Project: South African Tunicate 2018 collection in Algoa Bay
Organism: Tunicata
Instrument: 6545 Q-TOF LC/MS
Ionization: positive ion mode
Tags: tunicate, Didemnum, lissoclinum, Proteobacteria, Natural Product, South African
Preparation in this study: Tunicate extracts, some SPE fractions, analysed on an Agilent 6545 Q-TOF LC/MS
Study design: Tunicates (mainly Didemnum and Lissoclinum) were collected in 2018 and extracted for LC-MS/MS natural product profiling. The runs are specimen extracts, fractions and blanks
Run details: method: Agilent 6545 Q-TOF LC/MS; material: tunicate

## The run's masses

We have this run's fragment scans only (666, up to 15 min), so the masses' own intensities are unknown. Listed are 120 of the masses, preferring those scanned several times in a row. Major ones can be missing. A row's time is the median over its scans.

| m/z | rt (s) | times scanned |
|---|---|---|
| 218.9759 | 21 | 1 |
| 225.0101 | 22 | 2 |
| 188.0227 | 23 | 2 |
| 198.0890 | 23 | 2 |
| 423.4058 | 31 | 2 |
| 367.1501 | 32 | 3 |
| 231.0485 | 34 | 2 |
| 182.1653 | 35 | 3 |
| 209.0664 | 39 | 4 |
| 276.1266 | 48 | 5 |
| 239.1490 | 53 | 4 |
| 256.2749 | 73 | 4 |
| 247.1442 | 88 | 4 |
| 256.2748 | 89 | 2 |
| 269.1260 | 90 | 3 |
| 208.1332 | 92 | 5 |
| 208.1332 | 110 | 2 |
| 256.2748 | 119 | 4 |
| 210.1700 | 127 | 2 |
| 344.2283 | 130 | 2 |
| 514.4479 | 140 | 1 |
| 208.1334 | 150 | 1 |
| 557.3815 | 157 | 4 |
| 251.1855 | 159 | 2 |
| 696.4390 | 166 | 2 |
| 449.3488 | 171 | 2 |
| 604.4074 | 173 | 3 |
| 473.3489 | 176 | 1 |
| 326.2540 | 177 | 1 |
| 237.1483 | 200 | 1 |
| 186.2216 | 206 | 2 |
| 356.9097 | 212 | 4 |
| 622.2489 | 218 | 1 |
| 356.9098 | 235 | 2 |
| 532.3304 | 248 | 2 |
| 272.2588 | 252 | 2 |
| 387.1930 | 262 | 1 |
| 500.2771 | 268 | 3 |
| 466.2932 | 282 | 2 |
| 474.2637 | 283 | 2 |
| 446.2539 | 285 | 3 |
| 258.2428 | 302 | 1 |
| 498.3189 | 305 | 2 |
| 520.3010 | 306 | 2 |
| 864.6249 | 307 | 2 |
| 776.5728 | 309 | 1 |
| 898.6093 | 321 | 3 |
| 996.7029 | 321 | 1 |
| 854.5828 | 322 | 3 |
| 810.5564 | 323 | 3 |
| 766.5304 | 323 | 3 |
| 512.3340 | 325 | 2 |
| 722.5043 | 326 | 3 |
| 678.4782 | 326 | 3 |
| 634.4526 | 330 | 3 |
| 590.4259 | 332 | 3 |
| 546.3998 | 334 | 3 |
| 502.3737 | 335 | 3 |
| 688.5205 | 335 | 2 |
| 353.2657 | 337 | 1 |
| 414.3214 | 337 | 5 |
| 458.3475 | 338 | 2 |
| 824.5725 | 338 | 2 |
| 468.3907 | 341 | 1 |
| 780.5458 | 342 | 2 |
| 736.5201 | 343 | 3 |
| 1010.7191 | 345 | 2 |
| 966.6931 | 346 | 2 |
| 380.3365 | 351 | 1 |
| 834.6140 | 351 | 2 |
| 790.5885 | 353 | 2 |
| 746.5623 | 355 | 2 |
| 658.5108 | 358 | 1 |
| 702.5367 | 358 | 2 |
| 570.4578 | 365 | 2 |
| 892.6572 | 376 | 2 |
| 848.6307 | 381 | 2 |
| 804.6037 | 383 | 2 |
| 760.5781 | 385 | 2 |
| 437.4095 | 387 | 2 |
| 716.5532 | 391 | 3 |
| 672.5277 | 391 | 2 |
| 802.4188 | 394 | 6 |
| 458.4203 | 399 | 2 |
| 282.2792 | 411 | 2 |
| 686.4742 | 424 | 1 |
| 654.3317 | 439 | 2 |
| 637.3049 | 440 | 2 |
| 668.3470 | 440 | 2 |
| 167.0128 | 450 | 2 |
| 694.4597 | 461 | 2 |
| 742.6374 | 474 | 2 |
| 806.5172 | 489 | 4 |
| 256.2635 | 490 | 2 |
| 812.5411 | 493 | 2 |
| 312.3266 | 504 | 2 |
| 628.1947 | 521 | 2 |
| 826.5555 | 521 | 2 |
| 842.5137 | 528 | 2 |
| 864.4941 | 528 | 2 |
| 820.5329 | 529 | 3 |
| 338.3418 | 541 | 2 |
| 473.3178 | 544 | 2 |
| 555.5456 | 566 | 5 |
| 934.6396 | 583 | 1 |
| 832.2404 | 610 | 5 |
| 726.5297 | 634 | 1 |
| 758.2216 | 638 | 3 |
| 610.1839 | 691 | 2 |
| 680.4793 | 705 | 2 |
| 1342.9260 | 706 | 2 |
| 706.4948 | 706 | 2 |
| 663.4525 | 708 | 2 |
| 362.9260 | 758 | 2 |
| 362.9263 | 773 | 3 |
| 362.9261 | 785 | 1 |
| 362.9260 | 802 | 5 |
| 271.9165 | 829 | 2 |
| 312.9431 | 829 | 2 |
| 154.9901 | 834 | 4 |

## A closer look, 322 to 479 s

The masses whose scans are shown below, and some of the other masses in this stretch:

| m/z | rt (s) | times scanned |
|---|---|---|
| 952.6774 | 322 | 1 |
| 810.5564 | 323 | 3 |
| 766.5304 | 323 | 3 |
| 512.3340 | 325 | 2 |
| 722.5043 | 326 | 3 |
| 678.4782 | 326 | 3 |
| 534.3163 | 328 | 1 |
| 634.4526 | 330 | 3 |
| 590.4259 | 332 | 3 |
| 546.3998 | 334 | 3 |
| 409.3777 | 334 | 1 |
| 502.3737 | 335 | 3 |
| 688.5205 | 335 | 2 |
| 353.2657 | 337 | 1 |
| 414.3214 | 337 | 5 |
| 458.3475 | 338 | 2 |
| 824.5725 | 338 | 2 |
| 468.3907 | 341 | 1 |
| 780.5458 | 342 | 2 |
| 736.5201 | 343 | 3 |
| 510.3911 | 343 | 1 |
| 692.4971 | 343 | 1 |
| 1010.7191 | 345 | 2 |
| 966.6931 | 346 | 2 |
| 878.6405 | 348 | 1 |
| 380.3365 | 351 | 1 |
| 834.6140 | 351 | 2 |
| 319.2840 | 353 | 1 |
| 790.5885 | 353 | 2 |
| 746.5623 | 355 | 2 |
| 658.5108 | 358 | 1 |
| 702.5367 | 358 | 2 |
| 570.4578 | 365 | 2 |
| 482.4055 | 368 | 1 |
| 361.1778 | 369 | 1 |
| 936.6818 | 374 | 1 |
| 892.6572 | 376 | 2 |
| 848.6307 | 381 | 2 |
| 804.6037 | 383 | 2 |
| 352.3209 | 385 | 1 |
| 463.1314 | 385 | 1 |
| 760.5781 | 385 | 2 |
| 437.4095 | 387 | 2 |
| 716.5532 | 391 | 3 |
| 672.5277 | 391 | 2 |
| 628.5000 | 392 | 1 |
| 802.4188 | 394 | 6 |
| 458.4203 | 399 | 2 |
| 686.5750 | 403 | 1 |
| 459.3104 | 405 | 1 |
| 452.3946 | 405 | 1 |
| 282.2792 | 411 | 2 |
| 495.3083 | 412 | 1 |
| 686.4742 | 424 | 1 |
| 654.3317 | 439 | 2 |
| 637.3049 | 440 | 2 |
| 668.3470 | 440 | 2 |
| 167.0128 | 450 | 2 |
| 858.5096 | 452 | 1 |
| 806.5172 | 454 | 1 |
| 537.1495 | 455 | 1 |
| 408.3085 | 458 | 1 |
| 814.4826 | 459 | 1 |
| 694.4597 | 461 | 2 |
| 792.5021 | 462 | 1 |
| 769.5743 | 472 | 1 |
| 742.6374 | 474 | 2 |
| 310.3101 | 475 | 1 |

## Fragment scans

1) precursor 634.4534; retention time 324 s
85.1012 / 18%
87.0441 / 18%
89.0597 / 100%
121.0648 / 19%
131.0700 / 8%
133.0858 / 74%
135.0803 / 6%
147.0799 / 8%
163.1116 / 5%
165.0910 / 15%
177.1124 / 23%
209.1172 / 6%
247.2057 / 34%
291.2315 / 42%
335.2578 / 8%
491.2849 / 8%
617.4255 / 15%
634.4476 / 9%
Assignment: Putatively Nonoxynol-9 (C33H60O10, [M+NH4]+): CCCCCCCCCc1ccc(OCCOCCOCCOCCOCCOCCOCCOCCOCCO)cc1. Belongs to Benzenoids > Phenol ethers.
Assigned peaks:
  m/z 85.1012 C6H13+ from *CCCCCC
  m/z 87.0441 C4H7O2+
  m/z 89.0597 C4H9O2+ from *CCOCCO
  m/z 121.0648 C8H9O+
  m/z 131.0700 C6H11O3+
  m/z 133.0858 C6H13O3+ from *CCOCCOCCO
  m/z 135.0803 C9H11O+
  m/z 147.0799 C10H11O+
  m/z 163.1116 C11H15O+
  m/z 165.0910 C10H13O2+
  m/z 177.1124 C8H17O4+ from *CCOCCOCCOCCO
  m/z 209.1172 C12H17O3+
  m/z 247.2057 C17H27O+ from *CCOc1ccc(CCCCCCCCC)cc1
  m/z 291.2315 C19H31O2+ from *CCOCCOc1ccc(CCCCCCCCC)cc1
  m/z 335.2578 C21H35O3+ from *CCOCCOCCOc1ccc(CCCCCCCCC)cc1
  m/z 491.2849 C24H43O10+ from *c1ccc(OCCOCCOCCOCCOCCOCCOCCOCCOCCO)cc1
  m/z 617.4255 C33H61O10+ (NH3 lost)
  m/z 634.4476 precursor

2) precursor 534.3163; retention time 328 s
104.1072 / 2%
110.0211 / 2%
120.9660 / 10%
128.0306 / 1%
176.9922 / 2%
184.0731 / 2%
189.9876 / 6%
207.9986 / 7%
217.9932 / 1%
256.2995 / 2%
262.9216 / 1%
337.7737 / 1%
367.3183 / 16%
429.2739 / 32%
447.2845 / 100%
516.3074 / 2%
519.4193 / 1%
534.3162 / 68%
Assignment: Probably LPS O-18:0, C24H50NO8P, as [M+Na]+.
Assigned peaks:
  m/z 189.9876 C3H6NNaO5P+
  m/z 207.9986 C3H8NNaO6P+
  m/z 367.3183 C21H44NaO3+ (C3H6NO5P lost)
  m/z 534.3162 precursor

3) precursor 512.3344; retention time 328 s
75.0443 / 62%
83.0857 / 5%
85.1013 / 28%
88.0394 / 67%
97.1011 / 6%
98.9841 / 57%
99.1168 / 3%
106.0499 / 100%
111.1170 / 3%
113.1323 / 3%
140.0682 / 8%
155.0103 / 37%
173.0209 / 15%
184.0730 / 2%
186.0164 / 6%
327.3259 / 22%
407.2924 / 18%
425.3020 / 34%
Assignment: Comes out with scan 2, and the two masses fit one molecule, C24H50NO8P, as [M+Na]+ there and [M+H]+ here. Probably LPS O-18:0, C24H50NO8P, as [M+H]+. This ion alone may not settle the call.
Assigned peaks:
  m/z 75.0443 C3H7O2+
  m/z 83.0857 C6H11+
  m/z 85.1013 C6H13+
  m/z 88.0394 C3H6NO2+
  m/z 97.1011 C7H13+
  m/z 98.9841 H4O4P+
  m/z 106.0499 C3H8NO3+
  m/z 155.0103 C3H8O5P+
  m/z 173.0209 C3H10O6P+
  m/z 186.0164 C3H9NO6P+
  m/z 327.3259 C21H43O2+ (C3H8NO6P lost)
  m/z 407.2924 C21H44O5P+ (C3H7NO3 lost)
  m/z 425.3020 C21H46O6P+ (C3H5NO2 lost)

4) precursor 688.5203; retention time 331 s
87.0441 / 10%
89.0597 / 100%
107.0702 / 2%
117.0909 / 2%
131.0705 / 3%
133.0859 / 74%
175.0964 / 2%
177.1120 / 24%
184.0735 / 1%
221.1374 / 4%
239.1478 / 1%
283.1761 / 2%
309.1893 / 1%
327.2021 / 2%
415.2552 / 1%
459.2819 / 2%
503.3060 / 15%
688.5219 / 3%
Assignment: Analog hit: Polidocanol | CCCCCCCCCCCCOCCOCCOCCOCCOCCOCCOCCOCCOCCO | [M+NH4]+ | delta +88.0524 | +C4H8O2. Formula C34H70O12, [M+NH4]+. The link is tentative.
Assigned peaks:
  m/z 87.0441 C4H7O2+
  m/z 89.0597 C4H9O2+
  m/z 107.0702 C4H11O3+
  m/z 117.0909 C6H13O2+
  m/z 131.0705 C6H11O3+
  m/z 133.0859 C6H13O3+
  m/z 175.0964 C8H15O4+
  m/z 177.1120 C8H17O4+
  m/z 221.1374 C10H21O5+
  m/z 239.1478 C10H23O6+
  m/z 283.1761 C12H27O7+
  m/z 309.1893 C14H29O7+
  m/z 327.2021 C14H31O8+
  m/z 415.2552 C18H39O10+
  m/z 459.2819 C20H43O11+
  m/z 503.3060 C22H47O12+ (C12H27N lost)
  m/z 688.5219 precursor

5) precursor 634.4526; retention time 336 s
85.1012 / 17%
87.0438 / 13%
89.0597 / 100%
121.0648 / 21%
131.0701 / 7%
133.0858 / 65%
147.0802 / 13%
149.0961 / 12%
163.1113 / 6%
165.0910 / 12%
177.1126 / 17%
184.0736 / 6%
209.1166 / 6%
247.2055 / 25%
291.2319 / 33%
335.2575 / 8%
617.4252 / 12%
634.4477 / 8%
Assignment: Neutral formula C33H60O10 ([M+NH4]+); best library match Nonoxynol-9, SMILES C(CCCCC)CCCc1ccc(OCCOCCOCCOCCOCCOCCOCCOCCOCCO)cc1. Regioisomers cannot be ruled out by MS2. (Phenol ethers).
Assigned peaks:
  m/z 85.1012 C6H13+ from *CCCCCC
  m/z 87.0438 C4H7O2+
  m/z 89.0597 C4H9O2+ from *CCOCCO
  m/z 121.0648 C8H9O+
  m/z 131.0701 C6H11O3+
  m/z 133.0858 C6H13O3+ from *CCOCCOCCO
  m/z 147.0802 C10H11O+
  m/z 149.0961 C10H13O+
  m/z 163.1113 C11H15O+
  m/z 165.0910 C10H13O2+
  m/z 177.1126 C8H17O4+ from *CCOCCOCCOCCO
  m/z 209.1166 C12H17O3+
  m/z 247.2055 C17H27O+ from *CCOc1ccc(CCCCCCCCC)cc1
  m/z 291.2319 C19H31O2+ from *CCOCCOc1ccc(CCCCCCCCC)cc1
  m/z 335.2575 C21H35O3+ from *CCOCCOCCOc1ccc(CCCCCCCCC)cc1
  m/z 617.4252 C33H61O10+ (NH3 lost)
  m/z 634.4477 precursor

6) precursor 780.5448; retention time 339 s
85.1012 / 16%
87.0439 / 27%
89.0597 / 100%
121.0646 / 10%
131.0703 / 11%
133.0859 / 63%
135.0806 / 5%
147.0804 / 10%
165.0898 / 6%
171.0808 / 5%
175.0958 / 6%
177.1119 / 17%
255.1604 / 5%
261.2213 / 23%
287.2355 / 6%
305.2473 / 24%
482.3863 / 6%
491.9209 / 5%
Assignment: Likely formula C40H74O13 ([M+NH4]+, ion C40H78NO13+).
Possible structures for C40H74O13 [M+NH4]+ (probability):
  CCCCCCCCCCc1ccc(OCCOCCOCCOCCOCCOCCOCCOCCOCCOCCOCCOCCO)cc1 (in silico): 13%
  other: 87%
Assigned peaks:
  m/z 85.1012 C6H13+
  m/z 87.0439 C4H7O2+
  m/z 89.0597 C4H9O2+
  m/z 121.0646 C8H9O+
  m/z 131.0703 C6H11O3+
  m/z 133.0859 C6H13O3+
  m/z 135.0806 C9H11O+
  m/z 147.0804 C10H11O+
  m/z 171.0808 C12H11O+
  m/z 175.0958 C8H15O4+
  m/z 177.1119 C8H17O4+
  m/z 255.1604 C14H23O4+
  m/z 261.2213 C18H29O+
  m/z 287.2355 C20H31O+
  m/z 305.2473 C20H33O2+
  m/z 482.3863 C28H52NO5+

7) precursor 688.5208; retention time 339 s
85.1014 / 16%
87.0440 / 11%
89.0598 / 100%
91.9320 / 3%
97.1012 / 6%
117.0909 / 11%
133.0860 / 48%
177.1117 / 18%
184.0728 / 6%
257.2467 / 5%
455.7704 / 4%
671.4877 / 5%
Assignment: Likely formula C34H70O12 ([M+NH4]+, ion C34H74NO12+). Likely class: Organooxygen compounds.
Possible structures for C34H70O12 [M+NH4]+ (probability):
  CCCCCCCCCCCCOCCOCCOCCOCCOCCOCCOCCOCCOCCOCCOCCO: 46%
  CCCCCCCCCCOCC(C)OCC(C)OCCOCCOCCOCCOCCOCCOCCOCCOCCO (in silico): 6%
  other: 48%
Assigned peaks:
  m/z 85.1014 C6H13+
  m/z 87.0440 C4H7O2+
  m/z 89.0598 C4H9O2+
  m/z 97.1012 C7H13+
  m/z 117.0909 C6H13O2+
  m/z 133.0860 C6H13O3+
  m/z 177.1117 C8H17O4+
  m/z 257.2467 C16H33O2+

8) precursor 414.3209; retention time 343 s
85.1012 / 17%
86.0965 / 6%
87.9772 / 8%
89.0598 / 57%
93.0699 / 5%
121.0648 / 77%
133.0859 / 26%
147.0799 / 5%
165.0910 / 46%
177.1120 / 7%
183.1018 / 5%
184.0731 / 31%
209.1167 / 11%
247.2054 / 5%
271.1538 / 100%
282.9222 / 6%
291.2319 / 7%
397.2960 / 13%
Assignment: Level 4: C23H44NO5+.
Assigned peaks:
  m/z 85.1012 C6H13+
  m/z 93.0699 C7H9+
  m/z 121.0648 C8H9O+
  m/z 147.0799 C10H11O+
  m/z 165.0910 C10H13O2+
  m/z 183.1018 C10H15O3+
  m/z 209.1167 C12H17O3+
  m/z 271.1538 C14H23O5+ (C9H21N lost)
  m/z 397.2960 C23H41O5+ (NH3 lost)

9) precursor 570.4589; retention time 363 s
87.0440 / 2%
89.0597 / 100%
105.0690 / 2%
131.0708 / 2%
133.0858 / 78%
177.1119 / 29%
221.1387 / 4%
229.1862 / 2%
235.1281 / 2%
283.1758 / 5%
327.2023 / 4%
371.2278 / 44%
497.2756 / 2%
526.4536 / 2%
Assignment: Likely formula C29H60O9 ([M+NH4]+, ion C29H64NO9+). Likely class: Organooxygen compounds.
Possible structures for C29H60O9 [M+NH4]+ (probability):
  CCCCCCCCCCCC(C)OCCOCCOCCOCCOCCOCCOCCOCCO: 26%
  CCCCCCCCCCCCCOCCOCCOCCOCCOCCOCCOCCOCCO: 14%
  CCCCCCCCCCC(CC)OCCOCCOCCOCCOCCOCCOCCOCCO (in silico): 4%
  CCCCCCC(CCCCCC)OCCOCCOCCOCCOCCOCCOCCOCCO (in silico): 3%
  other: 53%
Assigned peaks:
  m/z 89.0597 C4H9O2+
  m/z 133.0858 C6H13O3+
  m/z 177.1119 C8H17O4+
  m/z 221.1387 C10H21O5+
  m/z 283.1758 C12H27O7+
  m/z 371.2278 C16H35O9+ (C13H29N lost)

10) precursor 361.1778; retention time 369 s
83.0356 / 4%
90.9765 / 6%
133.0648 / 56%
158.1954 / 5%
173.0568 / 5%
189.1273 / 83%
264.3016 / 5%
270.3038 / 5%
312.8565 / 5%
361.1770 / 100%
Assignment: Tentative composition C22H26NaO3+.
Assigned peaks:
  m/z 133.0648 C9H9O+
  m/z 173.0568 C9H10NaO2+ (C13H16O lost)
  m/z 189.1273 C13H17O+ (C9H9NaO2 lost)
  m/z 361.1770 precursor

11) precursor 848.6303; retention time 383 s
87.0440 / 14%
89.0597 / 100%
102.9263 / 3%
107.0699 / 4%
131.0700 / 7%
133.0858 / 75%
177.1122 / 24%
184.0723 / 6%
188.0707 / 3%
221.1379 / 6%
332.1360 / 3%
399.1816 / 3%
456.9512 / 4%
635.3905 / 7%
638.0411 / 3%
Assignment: Tentative composition C42H90NO15+.
Possible structures for C42H86O15 [M+NH4]+ (probability):
  CCCCCCCCCCCCCCOCCOCCOCCOCCOCCOCCOCCOCCOCCOCCOCCOCCOCCOCCO: 46%
  other: 54%
Assigned peaks:
  m/z 87.0440 C4H7O2+
  m/z 89.0597 C4H9O2+
  m/z 107.0699 C4H11O3+
  m/z 131.0700 C6H11O3+
  m/z 133.0858 C6H13O3+
  m/z 177.1122 C8H17O4+
  m/z 221.1379 C10H21O5+

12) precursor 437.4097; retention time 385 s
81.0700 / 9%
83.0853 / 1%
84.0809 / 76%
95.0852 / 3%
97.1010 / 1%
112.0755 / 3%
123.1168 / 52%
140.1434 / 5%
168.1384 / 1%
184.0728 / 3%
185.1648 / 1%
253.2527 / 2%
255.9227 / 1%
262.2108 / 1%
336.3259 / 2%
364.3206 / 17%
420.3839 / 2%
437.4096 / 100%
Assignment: Likely formula C27H52N2O2 ([M+H]+, ion C27H53N2O2+).
Possible structures for C27H52N2O2 [M+H]+ (probability):
  CCCCCCCCCCCCCCCCC(=O)C(=O)NC1CC(C)(C)NC(C)(C)C1 (in silico): 13%
  CCCCCCC(O)CC=CCCCCCCCC(=O)NC1CC(C)(C)NC(C)(C)C1 (in silico): 7%
  other: 80%
Assigned peaks:
  m/z 81.0700 C6H9+
  m/z 84.0809 C5H10N+
  m/z 112.0755 C6H10NO+
  m/z 123.1168 C9H15+
  m/z 140.1434 C9H18N+
  m/z 364.3206 C23H42NO2+ (C4H11N lost)
  m/z 437.4096 precursor

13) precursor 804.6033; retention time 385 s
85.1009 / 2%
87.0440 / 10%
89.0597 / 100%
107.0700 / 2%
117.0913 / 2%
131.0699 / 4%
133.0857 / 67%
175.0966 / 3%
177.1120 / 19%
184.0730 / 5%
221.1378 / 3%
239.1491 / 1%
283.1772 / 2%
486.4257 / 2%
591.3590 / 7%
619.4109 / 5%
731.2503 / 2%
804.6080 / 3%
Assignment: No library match. No confident formula. By mass alone: 89.0597 C4H9O2+, 87.0440 C4H7O2+.

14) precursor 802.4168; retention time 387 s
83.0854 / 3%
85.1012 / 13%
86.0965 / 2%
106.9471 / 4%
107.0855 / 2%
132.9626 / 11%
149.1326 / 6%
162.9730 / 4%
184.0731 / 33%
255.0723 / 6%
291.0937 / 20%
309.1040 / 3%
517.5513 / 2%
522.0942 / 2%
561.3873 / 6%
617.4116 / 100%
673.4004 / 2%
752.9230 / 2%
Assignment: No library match. No confident formula. By mass alone: 149.1326 C11H17+, 85.1012 C6H13+.

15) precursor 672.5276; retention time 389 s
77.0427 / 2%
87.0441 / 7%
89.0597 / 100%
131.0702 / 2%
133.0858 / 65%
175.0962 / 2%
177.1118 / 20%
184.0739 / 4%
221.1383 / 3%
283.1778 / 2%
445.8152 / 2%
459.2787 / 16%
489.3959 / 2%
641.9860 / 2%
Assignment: Likely formula C34H70O11 ([M+NH4]+, ion C34H74NO11+). Likely class: Organooxygen compounds.
Possible structures for C34H70O11 [M+NH4]+ (probability):
  CCCCCCCCCCCCCCOCCOCCOCCOCCOCCOCCOCCOCCOCCOCCO: 28%
  CCCCCCCCCCCCC(C)OCCOCCOCCOCCOCCOCCOCCOCCOCCOCCO (in silico): 5%
  other: 67%
Assigned peaks:
  m/z 87.0441 C4H7O2+
  m/z 89.0597 C4H9O2+
  m/z 133.0858 C6H13O3+
  m/z 177.1118 C8H17O4+
  m/z 459.2787 C20H43O11+

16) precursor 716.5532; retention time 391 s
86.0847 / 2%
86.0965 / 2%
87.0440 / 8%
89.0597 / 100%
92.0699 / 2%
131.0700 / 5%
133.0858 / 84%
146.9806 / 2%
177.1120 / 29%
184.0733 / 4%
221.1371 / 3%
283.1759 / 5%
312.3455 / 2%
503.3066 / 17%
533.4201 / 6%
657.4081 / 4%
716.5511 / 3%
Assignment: Likely formula C36H74O12 ([M+NH4]+, ion C36H78NO12+). Likely class: Organooxygen compounds.
Possible structures for C36H74O12 [M+NH4]+ (probability):
  CCCCCCCCCCCCCCOCCOCCOCCOCCOCCOCCOCCOCCOCCOCCOCCO: 46%
  other: 54%
Assigned peaks:
  m/z 87.0440 C4H7O2+
  m/z 89.0597 C4H9O2+
  m/z 131.0700 C6H11O3+
  m/z 133.0858 C6H13O3+
  m/z 177.1120 C8H17O4+
  m/z 283.1759 C12H27O7+
  m/z 503.3066 C22H47O12+
  m/z 716.5511 precursor

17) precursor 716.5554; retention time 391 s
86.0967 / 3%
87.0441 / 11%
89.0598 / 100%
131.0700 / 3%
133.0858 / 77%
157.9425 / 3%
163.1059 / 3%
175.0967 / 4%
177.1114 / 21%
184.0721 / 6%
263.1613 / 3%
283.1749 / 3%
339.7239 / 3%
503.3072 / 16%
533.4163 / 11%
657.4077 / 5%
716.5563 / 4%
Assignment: Likely formula C36H74O12 ([M+NH4]+, ion C36H78NO12+). Likely class: Organooxygen compounds.
Possible structures for C36H74O12 [M+NH4]+ (probability):
  CCCCCCCCCCCCCCOCCOCCOCCOCCOCCOCCOCCOCCOCCOCCOCCO: 46%
  other: 54%
Assigned peaks:
  m/z 87.0441 C4H7O2+
  m/z 89.0598 C4H9O2+
  m/z 133.0858 C6H13O3+
  m/z 177.1114 C8H17O4+
  m/z 503.3072 C22H47O12+
  m/z 716.5563 precursor

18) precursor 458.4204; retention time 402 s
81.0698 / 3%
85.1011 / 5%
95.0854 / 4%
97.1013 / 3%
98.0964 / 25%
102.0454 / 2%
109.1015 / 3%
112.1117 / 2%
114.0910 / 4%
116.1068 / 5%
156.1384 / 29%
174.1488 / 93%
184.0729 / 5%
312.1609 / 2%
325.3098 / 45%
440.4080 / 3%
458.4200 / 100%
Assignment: Likely formula C27H55NO4 ([M+H]+, ion C27H56NO4+). Likely class: Fatty Acyls.
Possible structures for C27H55NO4 [M+H]+ (probability):
  CCCCCCCCCCCCCCCCCC(=O)OC(C)CN(CC(C)O)CC(C)O (in silico): 10%
  other: 90%
Assigned peaks:
  m/z 85.1011 C6H13+
  m/z 95.0854 C7H11+
  m/z 98.0964 C6H12N+
  m/z 114.0910 C6H12NO+
  m/z 116.1068 C6H14NO+
  m/z 156.1384 C9H18NO+
  m/z 174.1488 C9H20NO2+
  m/z 325.3098 C21H41O2+ (C6H15NO2 lost)
  m/z 458.4200 precursor

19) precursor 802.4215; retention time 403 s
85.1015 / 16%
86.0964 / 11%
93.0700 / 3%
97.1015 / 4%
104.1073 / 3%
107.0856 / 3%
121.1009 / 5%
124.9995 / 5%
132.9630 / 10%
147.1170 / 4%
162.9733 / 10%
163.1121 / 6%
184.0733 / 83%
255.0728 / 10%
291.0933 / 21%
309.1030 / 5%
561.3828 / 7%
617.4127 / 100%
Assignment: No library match. No confident formula. By mass alone: 163.1121 C11H15O+, 86.0964 C5H12N+, 85.1015 C6H13+.

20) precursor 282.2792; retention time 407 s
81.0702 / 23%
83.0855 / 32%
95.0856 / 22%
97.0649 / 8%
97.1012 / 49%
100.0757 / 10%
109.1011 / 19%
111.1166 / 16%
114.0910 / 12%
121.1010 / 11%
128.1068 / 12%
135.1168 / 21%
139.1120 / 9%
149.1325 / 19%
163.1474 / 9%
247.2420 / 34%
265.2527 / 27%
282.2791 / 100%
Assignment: [M+H]+ of C18H35NO. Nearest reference: FA 18:1 amide; the fit is partial. (fatty acid amide).
Assigned peaks:
  m/z 81.0702 C6H9+
  m/z 83.0855 C6H11+ (C12H25NO lost)
  m/z 95.0856 C7H11+ (C11H25NO lost)
  m/z 97.0649 C6H9O+ (C12H27N lost)
  m/z 97.1012 C7H13+ (C11H23NO lost)
  m/z 100.0757 C5H10NO+ (C13H26 lost)
  m/z 109.1011 C8H13+ (C10H23NO lost)
  m/z 111.1166 C8H15+ (C10H21NO lost)
  m/z 114.0910 C6H12NO+ (C12H24 lost)
  m/z 121.1010 C9H13+
  m/z 128.1068 C7H14NO+ (C11H22 lost)
  m/z 135.1168 C10H15+
  m/z 139.1120 C9H15O+ (C9H21N lost)
  m/z 149.1325 C11H17+
  m/z 247.2420 C18H31+ (H2O + NH3 lost)
  m/z 265.2527 C18H33O+ (NH3 lost)
  m/z 282.2791 precursor

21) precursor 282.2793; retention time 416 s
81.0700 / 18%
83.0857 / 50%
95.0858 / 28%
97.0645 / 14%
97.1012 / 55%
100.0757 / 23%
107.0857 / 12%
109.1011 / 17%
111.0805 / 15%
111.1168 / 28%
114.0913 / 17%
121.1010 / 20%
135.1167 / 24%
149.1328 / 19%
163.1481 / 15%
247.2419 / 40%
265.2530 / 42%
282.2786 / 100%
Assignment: Level 3: C18H35NO | [M+H]+ | FA 18:1 amide or isomer. (fatty acid amide).
Assigned peaks:
  m/z 81.0700 C6H9+
  m/z 83.0857 C6H11+ (C12H25NO lost)
  m/z 95.0858 C7H11+ (C11H25NO lost)
  m/z 97.1012 C7H13+ (C11H23NO lost)
  m/z 100.0757 C5H10NO+ (C13H26 lost)
  m/z 107.0857 C8H11+
  m/z 109.1011 C8H13+ (C10H23NO lost)
  m/z 111.1168 C8H15+ (C10H21NO lost)
  m/z 114.0913 C6H12NO+ (C12H24 lost)
  m/z 121.1010 C9H13+
  m/z 135.1167 C10H15+
  m/z 149.1328 C11H17+
  m/z 247.2419 C18H31+ (H2O + NH3 lost)
  m/z 265.2530 C18H33O+ (NH3 lost)
  m/z 282.2786 precursor

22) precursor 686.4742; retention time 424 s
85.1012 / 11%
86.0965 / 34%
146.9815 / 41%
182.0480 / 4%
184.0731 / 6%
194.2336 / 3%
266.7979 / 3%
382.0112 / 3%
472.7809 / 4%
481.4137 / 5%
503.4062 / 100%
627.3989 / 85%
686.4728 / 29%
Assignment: Likely formula C35H70NO8P ([M+Na]+, ion C35H70NNaO8P+). Likely class: Glycerophospholipids.
Assigned peaks:
  m/z 85.1012 C6H13+
  m/z 86.0965 C5H12N+
  m/z 146.9815 C2H5NaO4P+
  m/z 503.4062 C30H56NaO4+ (C5H14NO4P lost)
  m/z 627.3989 C32H61NaO8P+ (C3H9N lost)
  m/z 686.4728 precursor

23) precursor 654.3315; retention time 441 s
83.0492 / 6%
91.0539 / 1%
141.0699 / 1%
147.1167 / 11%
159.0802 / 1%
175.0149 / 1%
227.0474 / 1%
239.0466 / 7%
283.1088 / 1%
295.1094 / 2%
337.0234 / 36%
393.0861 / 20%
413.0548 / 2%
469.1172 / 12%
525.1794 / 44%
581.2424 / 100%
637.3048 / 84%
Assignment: [M+NH4]+ of C33H50O8P2; best candidate, uncertain: CC(C)(C)c1ccc(OP2(=O)OCC3(CO2)COP(=O)(Oc2ccc(C(C)(C)C)cc2C(C)(C)C)OC3)c(C(C)(C)C)c1. Likely class: Organic phosphoric acids and derivatives.
Possible structures for C33H50O8P2 [M+NH4]+ (probability):
  CC(C)(C)c1ccc(OP2(=O)OCC3(CO2)COP(=O)(Oc2ccc(C(C)(C)C)cc2C(C)(C)C)OC3)c(C(C)(C)C)c1: 66%
  other: 34%
Assigned peaks:
  m/z 83.0492 C5H7O+
  m/z 147.1167 C11H15+
  m/z 239.0466 C11H12O4P+
  m/z 337.0234 C11H15O8P2+
  m/z 393.0861 C15H23O8P2+
  m/z 469.1172 C21H27O8P2+ (C12H27N lost)
  m/z 525.1794 C25H35O8P2+ (C8H19N lost)
  m/z 581.2424 C29H43O8P2+ (C4H11N lost)
  m/z 637.3048 C33H51O8P2+ (NH3 lost)

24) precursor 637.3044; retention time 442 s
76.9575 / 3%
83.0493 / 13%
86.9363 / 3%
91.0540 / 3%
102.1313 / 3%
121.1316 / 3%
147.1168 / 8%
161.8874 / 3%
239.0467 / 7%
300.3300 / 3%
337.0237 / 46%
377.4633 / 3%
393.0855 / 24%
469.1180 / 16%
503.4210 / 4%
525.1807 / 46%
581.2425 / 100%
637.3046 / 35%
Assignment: Comes out with scan 23, and together they fit one molecule, C33H50O8P2, as [M+NH4]+ there and [M+H]+ here. The ion is then C33H51O8P2+.
Assigned peaks:
  m/z 83.0493 C5H7O+
  m/z 147.1168 C11H15+
  m/z 239.0467 C11H12O4P+
  m/z 337.0237 C11H15O8P2+
  m/z 393.0855 C15H23O8P2+
  m/z 469.1180 C21H27O8P2+ (C12H24 lost)
  m/z 525.1807 C25H35O8P2+ (C8H16 lost)
  m/z 581.2425 C29H43O8P2+ (C4H8 lost)
  m/z 637.3046 precursor

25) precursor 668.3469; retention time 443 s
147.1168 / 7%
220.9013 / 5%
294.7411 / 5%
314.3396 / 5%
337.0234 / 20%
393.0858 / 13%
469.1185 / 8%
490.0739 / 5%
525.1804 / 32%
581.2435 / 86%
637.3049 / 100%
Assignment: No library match. Ranked ion formulas (unconfirmed): C34H54NO10S+ 0.16. Precursor loses CH5N to 637.3049. By mass alone: 147.1168 C11H15+.

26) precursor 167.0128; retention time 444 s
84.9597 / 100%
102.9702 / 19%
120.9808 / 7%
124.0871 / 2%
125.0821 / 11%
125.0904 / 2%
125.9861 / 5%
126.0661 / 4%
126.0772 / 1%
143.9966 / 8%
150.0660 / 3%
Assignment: Reads as inorganic or metal-containing ion.

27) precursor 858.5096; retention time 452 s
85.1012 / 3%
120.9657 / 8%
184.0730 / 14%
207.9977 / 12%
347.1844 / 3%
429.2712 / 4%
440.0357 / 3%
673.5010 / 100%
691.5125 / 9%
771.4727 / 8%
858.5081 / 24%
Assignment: A weak lead: PS 36:2;O3, C42H78NO13P, [M+Na]+.
Assigned peaks:
  m/z 207.9977 C3H8NNaO6P+
  m/z 858.5081 precursor

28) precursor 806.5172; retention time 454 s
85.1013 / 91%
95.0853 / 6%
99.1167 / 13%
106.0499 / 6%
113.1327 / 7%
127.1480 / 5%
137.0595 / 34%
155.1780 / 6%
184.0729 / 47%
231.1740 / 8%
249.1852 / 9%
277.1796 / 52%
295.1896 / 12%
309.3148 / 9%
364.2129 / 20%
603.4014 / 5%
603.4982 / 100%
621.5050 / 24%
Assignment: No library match. No confident formula. By mass alone: 127.1480 C9H19+, 113.1327 C8H17+, 106.0499 C3H8NO3+, 99.1167 C7H15+, 95.0853 C7H11+, 85.1013 C6H13+.

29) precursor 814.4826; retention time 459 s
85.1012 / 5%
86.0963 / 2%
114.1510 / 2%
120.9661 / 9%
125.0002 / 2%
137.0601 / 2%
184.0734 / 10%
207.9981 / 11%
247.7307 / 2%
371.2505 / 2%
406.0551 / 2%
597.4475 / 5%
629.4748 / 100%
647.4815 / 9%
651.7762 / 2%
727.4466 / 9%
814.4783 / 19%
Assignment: A weak lead: PS 34:2;O2, C40H74NO12P, [M+Na]+.
Assigned peaks:
  m/z 85.1012 C6H13+
  m/z 207.9981 C3H8NNaO6P+
  m/z 647.4815 C39H68O5P+
  m/z 814.4783 precursor

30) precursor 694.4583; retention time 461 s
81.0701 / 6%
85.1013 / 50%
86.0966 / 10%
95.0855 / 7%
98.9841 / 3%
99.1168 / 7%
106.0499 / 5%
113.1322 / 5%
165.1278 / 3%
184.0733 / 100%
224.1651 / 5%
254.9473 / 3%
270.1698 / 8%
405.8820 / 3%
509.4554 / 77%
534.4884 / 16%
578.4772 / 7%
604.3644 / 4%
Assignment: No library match. Ranked ion formulas (unconfirmed): C35H70NO8P2+ 0.23. By mass alone: 99.1168 C7H15+, 95.0855 C7H11+, 86.0966 C5H12N+, 85.1013 C6H13+, 81.0701 C6H9+.

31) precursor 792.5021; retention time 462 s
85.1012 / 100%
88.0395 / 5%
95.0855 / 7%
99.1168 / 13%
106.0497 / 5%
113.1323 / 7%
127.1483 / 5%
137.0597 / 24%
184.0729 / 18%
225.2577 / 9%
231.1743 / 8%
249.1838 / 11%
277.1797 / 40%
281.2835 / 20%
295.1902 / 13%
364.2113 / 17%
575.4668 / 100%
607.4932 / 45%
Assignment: Elutes with scan 29, and the two masses fit one molecule, C40H74NO12P, as [M+Na]+ there and [M+H]+ here. A weak lead: PS 34:2;O2, C40H74NO12P, [M+H]+.
Assigned peaks:
  m/z 85.1012 C6H13+
  m/z 88.0395 C3H6NO2+
  m/z 95.0855 C7H11+
  m/z 99.1168 C7H15+
  m/z 106.0497 C3H8NO3+
  m/z 113.1323 C8H17+
  m/z 127.1483 C9H19+
  m/z 137.0597 C8H9O2+
  m/z 184.0729 C5H15NO4P+
  m/z 225.2577 C16H33+
  m/z 231.1743 C16H23O+
  m/z 249.1838 C16H25O2+
  m/z 277.1797 C17H25O3+
  m/z 281.2835 C19H37O+
  m/z 295.1902 C17H27O4+
  m/z 364.2113 C20H30NO5+
  m/z 575.4668 C36H63O5+
  m/z 607.4932 C37H67O6+ (C3H8NO6P lost)

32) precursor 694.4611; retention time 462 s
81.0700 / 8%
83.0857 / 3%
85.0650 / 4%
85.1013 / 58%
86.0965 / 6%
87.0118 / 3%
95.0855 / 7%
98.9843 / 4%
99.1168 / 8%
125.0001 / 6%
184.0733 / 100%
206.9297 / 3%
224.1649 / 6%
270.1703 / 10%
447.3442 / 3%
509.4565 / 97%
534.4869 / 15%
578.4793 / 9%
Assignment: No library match. No confident formula. By mass alone: 99.1168 C7H15+, 95.0855 C7H11+, 86.0965 C5H12N+, 85.1013 C6H13+, 81.0700 C6H9+.

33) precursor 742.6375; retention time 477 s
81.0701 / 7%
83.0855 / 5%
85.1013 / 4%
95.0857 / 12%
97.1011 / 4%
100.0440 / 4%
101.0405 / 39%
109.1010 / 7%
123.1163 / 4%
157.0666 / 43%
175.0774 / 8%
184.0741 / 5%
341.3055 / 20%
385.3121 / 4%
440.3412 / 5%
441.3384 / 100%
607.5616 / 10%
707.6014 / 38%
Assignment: DG 18:0_26:6, C47H80O5, [M+NH4]+; diacylglycerol by its class-specific fragments. Double-bond positions are not determined.
Assigned peaks:
  m/z 81.0701 C6H9+
  m/z 83.0855 C6H11+
  m/z 95.0857 C7H11+
  m/z 97.1011 C7H13+
  m/z 109.1010 C8H13+
  m/z 341.3055 C21H41O3+
  m/z 441.3384 C29H45O3+
  m/z 707.6014 C47H79O4+ (H2O + NH3 lost)

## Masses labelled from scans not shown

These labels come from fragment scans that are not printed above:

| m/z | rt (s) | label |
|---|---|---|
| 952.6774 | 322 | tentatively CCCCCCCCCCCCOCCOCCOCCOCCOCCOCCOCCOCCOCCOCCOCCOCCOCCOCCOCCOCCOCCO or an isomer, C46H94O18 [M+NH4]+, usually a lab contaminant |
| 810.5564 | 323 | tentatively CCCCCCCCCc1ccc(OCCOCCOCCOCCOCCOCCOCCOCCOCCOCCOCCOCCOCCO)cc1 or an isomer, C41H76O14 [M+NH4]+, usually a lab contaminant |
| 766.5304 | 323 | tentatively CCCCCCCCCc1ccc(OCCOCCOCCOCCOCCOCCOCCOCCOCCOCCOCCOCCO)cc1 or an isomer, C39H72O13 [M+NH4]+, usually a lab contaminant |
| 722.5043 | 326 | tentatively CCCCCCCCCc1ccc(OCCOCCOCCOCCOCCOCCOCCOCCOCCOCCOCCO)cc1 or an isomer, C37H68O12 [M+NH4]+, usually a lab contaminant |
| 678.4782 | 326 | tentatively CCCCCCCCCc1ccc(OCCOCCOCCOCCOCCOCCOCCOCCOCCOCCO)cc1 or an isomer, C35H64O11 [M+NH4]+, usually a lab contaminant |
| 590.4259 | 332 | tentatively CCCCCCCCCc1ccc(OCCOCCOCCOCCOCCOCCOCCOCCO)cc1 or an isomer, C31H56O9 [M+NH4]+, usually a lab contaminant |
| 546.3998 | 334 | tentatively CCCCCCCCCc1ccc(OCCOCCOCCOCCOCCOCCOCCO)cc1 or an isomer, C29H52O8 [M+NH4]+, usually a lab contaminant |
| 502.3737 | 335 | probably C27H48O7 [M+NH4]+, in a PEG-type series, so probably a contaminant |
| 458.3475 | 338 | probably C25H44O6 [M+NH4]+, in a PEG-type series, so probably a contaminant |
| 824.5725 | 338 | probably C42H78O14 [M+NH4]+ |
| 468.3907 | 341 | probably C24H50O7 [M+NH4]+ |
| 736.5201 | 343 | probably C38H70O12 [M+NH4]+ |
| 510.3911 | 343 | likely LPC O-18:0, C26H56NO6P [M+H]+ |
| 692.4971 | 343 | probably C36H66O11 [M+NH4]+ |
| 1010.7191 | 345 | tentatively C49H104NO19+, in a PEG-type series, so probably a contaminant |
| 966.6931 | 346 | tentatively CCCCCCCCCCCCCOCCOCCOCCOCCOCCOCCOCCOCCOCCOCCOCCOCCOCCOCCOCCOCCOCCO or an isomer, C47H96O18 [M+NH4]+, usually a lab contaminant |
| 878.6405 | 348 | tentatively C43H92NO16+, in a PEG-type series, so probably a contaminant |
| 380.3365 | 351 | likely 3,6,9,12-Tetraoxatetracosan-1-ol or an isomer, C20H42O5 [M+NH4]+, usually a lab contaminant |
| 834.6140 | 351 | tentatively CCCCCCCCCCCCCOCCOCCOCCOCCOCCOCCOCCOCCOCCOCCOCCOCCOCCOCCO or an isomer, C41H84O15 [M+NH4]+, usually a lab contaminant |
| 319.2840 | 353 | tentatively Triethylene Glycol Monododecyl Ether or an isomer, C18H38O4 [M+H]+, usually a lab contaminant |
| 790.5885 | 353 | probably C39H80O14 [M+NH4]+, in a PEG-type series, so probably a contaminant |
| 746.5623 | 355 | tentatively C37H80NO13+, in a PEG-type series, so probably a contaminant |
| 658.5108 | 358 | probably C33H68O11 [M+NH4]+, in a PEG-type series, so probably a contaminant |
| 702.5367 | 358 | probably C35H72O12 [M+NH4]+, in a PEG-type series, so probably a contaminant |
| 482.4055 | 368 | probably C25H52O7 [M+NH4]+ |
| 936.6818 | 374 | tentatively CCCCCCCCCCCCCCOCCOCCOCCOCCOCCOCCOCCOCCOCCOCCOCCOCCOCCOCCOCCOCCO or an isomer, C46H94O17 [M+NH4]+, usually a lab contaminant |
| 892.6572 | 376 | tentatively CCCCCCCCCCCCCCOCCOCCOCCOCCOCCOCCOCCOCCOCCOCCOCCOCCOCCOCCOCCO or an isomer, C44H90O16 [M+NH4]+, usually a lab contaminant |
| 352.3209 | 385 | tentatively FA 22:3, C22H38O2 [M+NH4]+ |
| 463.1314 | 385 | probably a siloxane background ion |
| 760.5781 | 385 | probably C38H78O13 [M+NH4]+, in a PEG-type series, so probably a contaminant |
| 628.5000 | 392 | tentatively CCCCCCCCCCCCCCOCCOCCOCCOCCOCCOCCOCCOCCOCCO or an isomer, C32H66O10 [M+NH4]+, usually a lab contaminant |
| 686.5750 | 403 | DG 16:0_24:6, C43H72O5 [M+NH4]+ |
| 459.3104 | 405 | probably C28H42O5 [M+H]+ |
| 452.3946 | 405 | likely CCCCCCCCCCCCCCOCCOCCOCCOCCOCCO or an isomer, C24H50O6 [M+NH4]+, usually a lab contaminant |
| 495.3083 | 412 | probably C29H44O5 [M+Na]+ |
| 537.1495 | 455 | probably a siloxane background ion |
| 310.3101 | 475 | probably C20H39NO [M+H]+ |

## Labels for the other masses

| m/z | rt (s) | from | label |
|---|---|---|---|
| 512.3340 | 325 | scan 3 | likely LPS O-18:0, C24H50NO8P [M+H]+ |
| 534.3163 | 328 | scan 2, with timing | probably [M+Na]+ of the molecule that gives 512.3340 (likely LPS O-18:0) |
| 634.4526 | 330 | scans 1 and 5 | putatively Nonoxynol-9, C33H60O10 [M+NH4]+, usually a lab contaminant |
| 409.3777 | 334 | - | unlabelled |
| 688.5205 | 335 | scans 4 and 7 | probably C34H70O12 [M+NH4]+, in a PEG-type series, so probably a contaminant |
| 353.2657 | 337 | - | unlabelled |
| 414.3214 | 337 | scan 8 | C23H44NO5+, in a PEG-type series, so probably a contaminant |
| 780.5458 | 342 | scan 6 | probably C40H74O13 [M+NH4]+ |
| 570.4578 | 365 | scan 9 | probably C29H60O9 [M+NH4]+ |
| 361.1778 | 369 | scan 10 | tentatively C22H26NaO3+ |
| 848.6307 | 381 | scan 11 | tentatively C42H90NO15+, in a PEG-type series, so probably a contaminant |
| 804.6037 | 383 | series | likely a PEG-type polymer or detergent, in a series 44.026 Da apart in neutral mass |
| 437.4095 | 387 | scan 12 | probably C27H52N2O2 [M+H]+ |
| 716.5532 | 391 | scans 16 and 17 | probably C36H74O12 [M+NH4]+, in a PEG-type series, so probably a contaminant |
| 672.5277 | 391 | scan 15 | probably C34H70O11 [M+NH4]+, in a PEG-type series, so probably a contaminant |
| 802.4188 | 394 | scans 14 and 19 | unlabelled |
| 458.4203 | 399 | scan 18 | probably C27H55NO4 [M+H]+ |
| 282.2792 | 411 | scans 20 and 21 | tentatively FA 18:1 amide or an isomer, C18H35NO [M+H]+, usually a lab contaminant |
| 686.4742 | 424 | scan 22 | probably C35H70NO8P [M+Na]+ |
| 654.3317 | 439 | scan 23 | tentatively CC(C)(C)c1ccc(OP2(=O)OCC3(CO2)COP(=O)(Oc2ccc(C(C)(C)C)cc2C(C)(C)C)OC3)c(C(C)(C)C)c1, C33H50O8P2 [M+NH4]+, usually a lab contaminant |
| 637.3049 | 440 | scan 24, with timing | probably [M+H]+ of the molecule that gives 654.3317 (C33H50O8P2), usually a lab contaminant |
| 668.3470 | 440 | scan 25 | unlabelled |
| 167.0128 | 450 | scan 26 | probably an inorganic or metal-containing ion |
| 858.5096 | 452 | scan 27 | tentatively PS 36:2;O3, C42H78NO13P [M+Na]+ |
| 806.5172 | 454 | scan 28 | unlabelled |
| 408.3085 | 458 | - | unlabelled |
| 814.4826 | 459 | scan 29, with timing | probably [M+Na]+ of the molecule that gives 792.5021 (tentatively PS 34:2;O2) |
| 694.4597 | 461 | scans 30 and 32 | unlabelled |
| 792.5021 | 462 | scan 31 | tentatively PS 34:2;O2, C40H74NO12P [M+H]+ |
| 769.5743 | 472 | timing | probably [M+2Na-H]+ of the molecule that gives 742.6374 (DG 18:0_26:6) |
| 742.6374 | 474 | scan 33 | DG 18:0_26:6, C47H80O5 [M+NH4]+ |

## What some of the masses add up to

- At 325 s, 2 masses probably come from one molecule, likely LPS O-18:0 (C24H50NO8P): 512.3340 [M+H]+ and 534.3163 [M+Na]+.
- At 439 s, 2 masses probably come from one molecule, tentatively CC(C)(C)c1ccc(OP2(=O)OCC3(CO2)COP(=O)(Oc2ccc(C(C)(C)C)cc2C(C)(C)C)OC3)c(C(C)(C)C)c1 (C33H50O8P2), usually a lab contaminant: 654.3317 [M+NH4]+ and 637.3049 [M+H]+.
- At 462 s, 2 masses probably come from one molecule, tentatively PS 34:2;O2 (C40H74NO12P): 792.5021 [M+H]+ and 814.4826 [M+Na]+.
- At 474 s, 2 masses probably come from one molecule, DG 18:0_26:6 (C47H80O5): 742.6374 [M+NH4]+ and 769.5743 [M+2Na-H]+.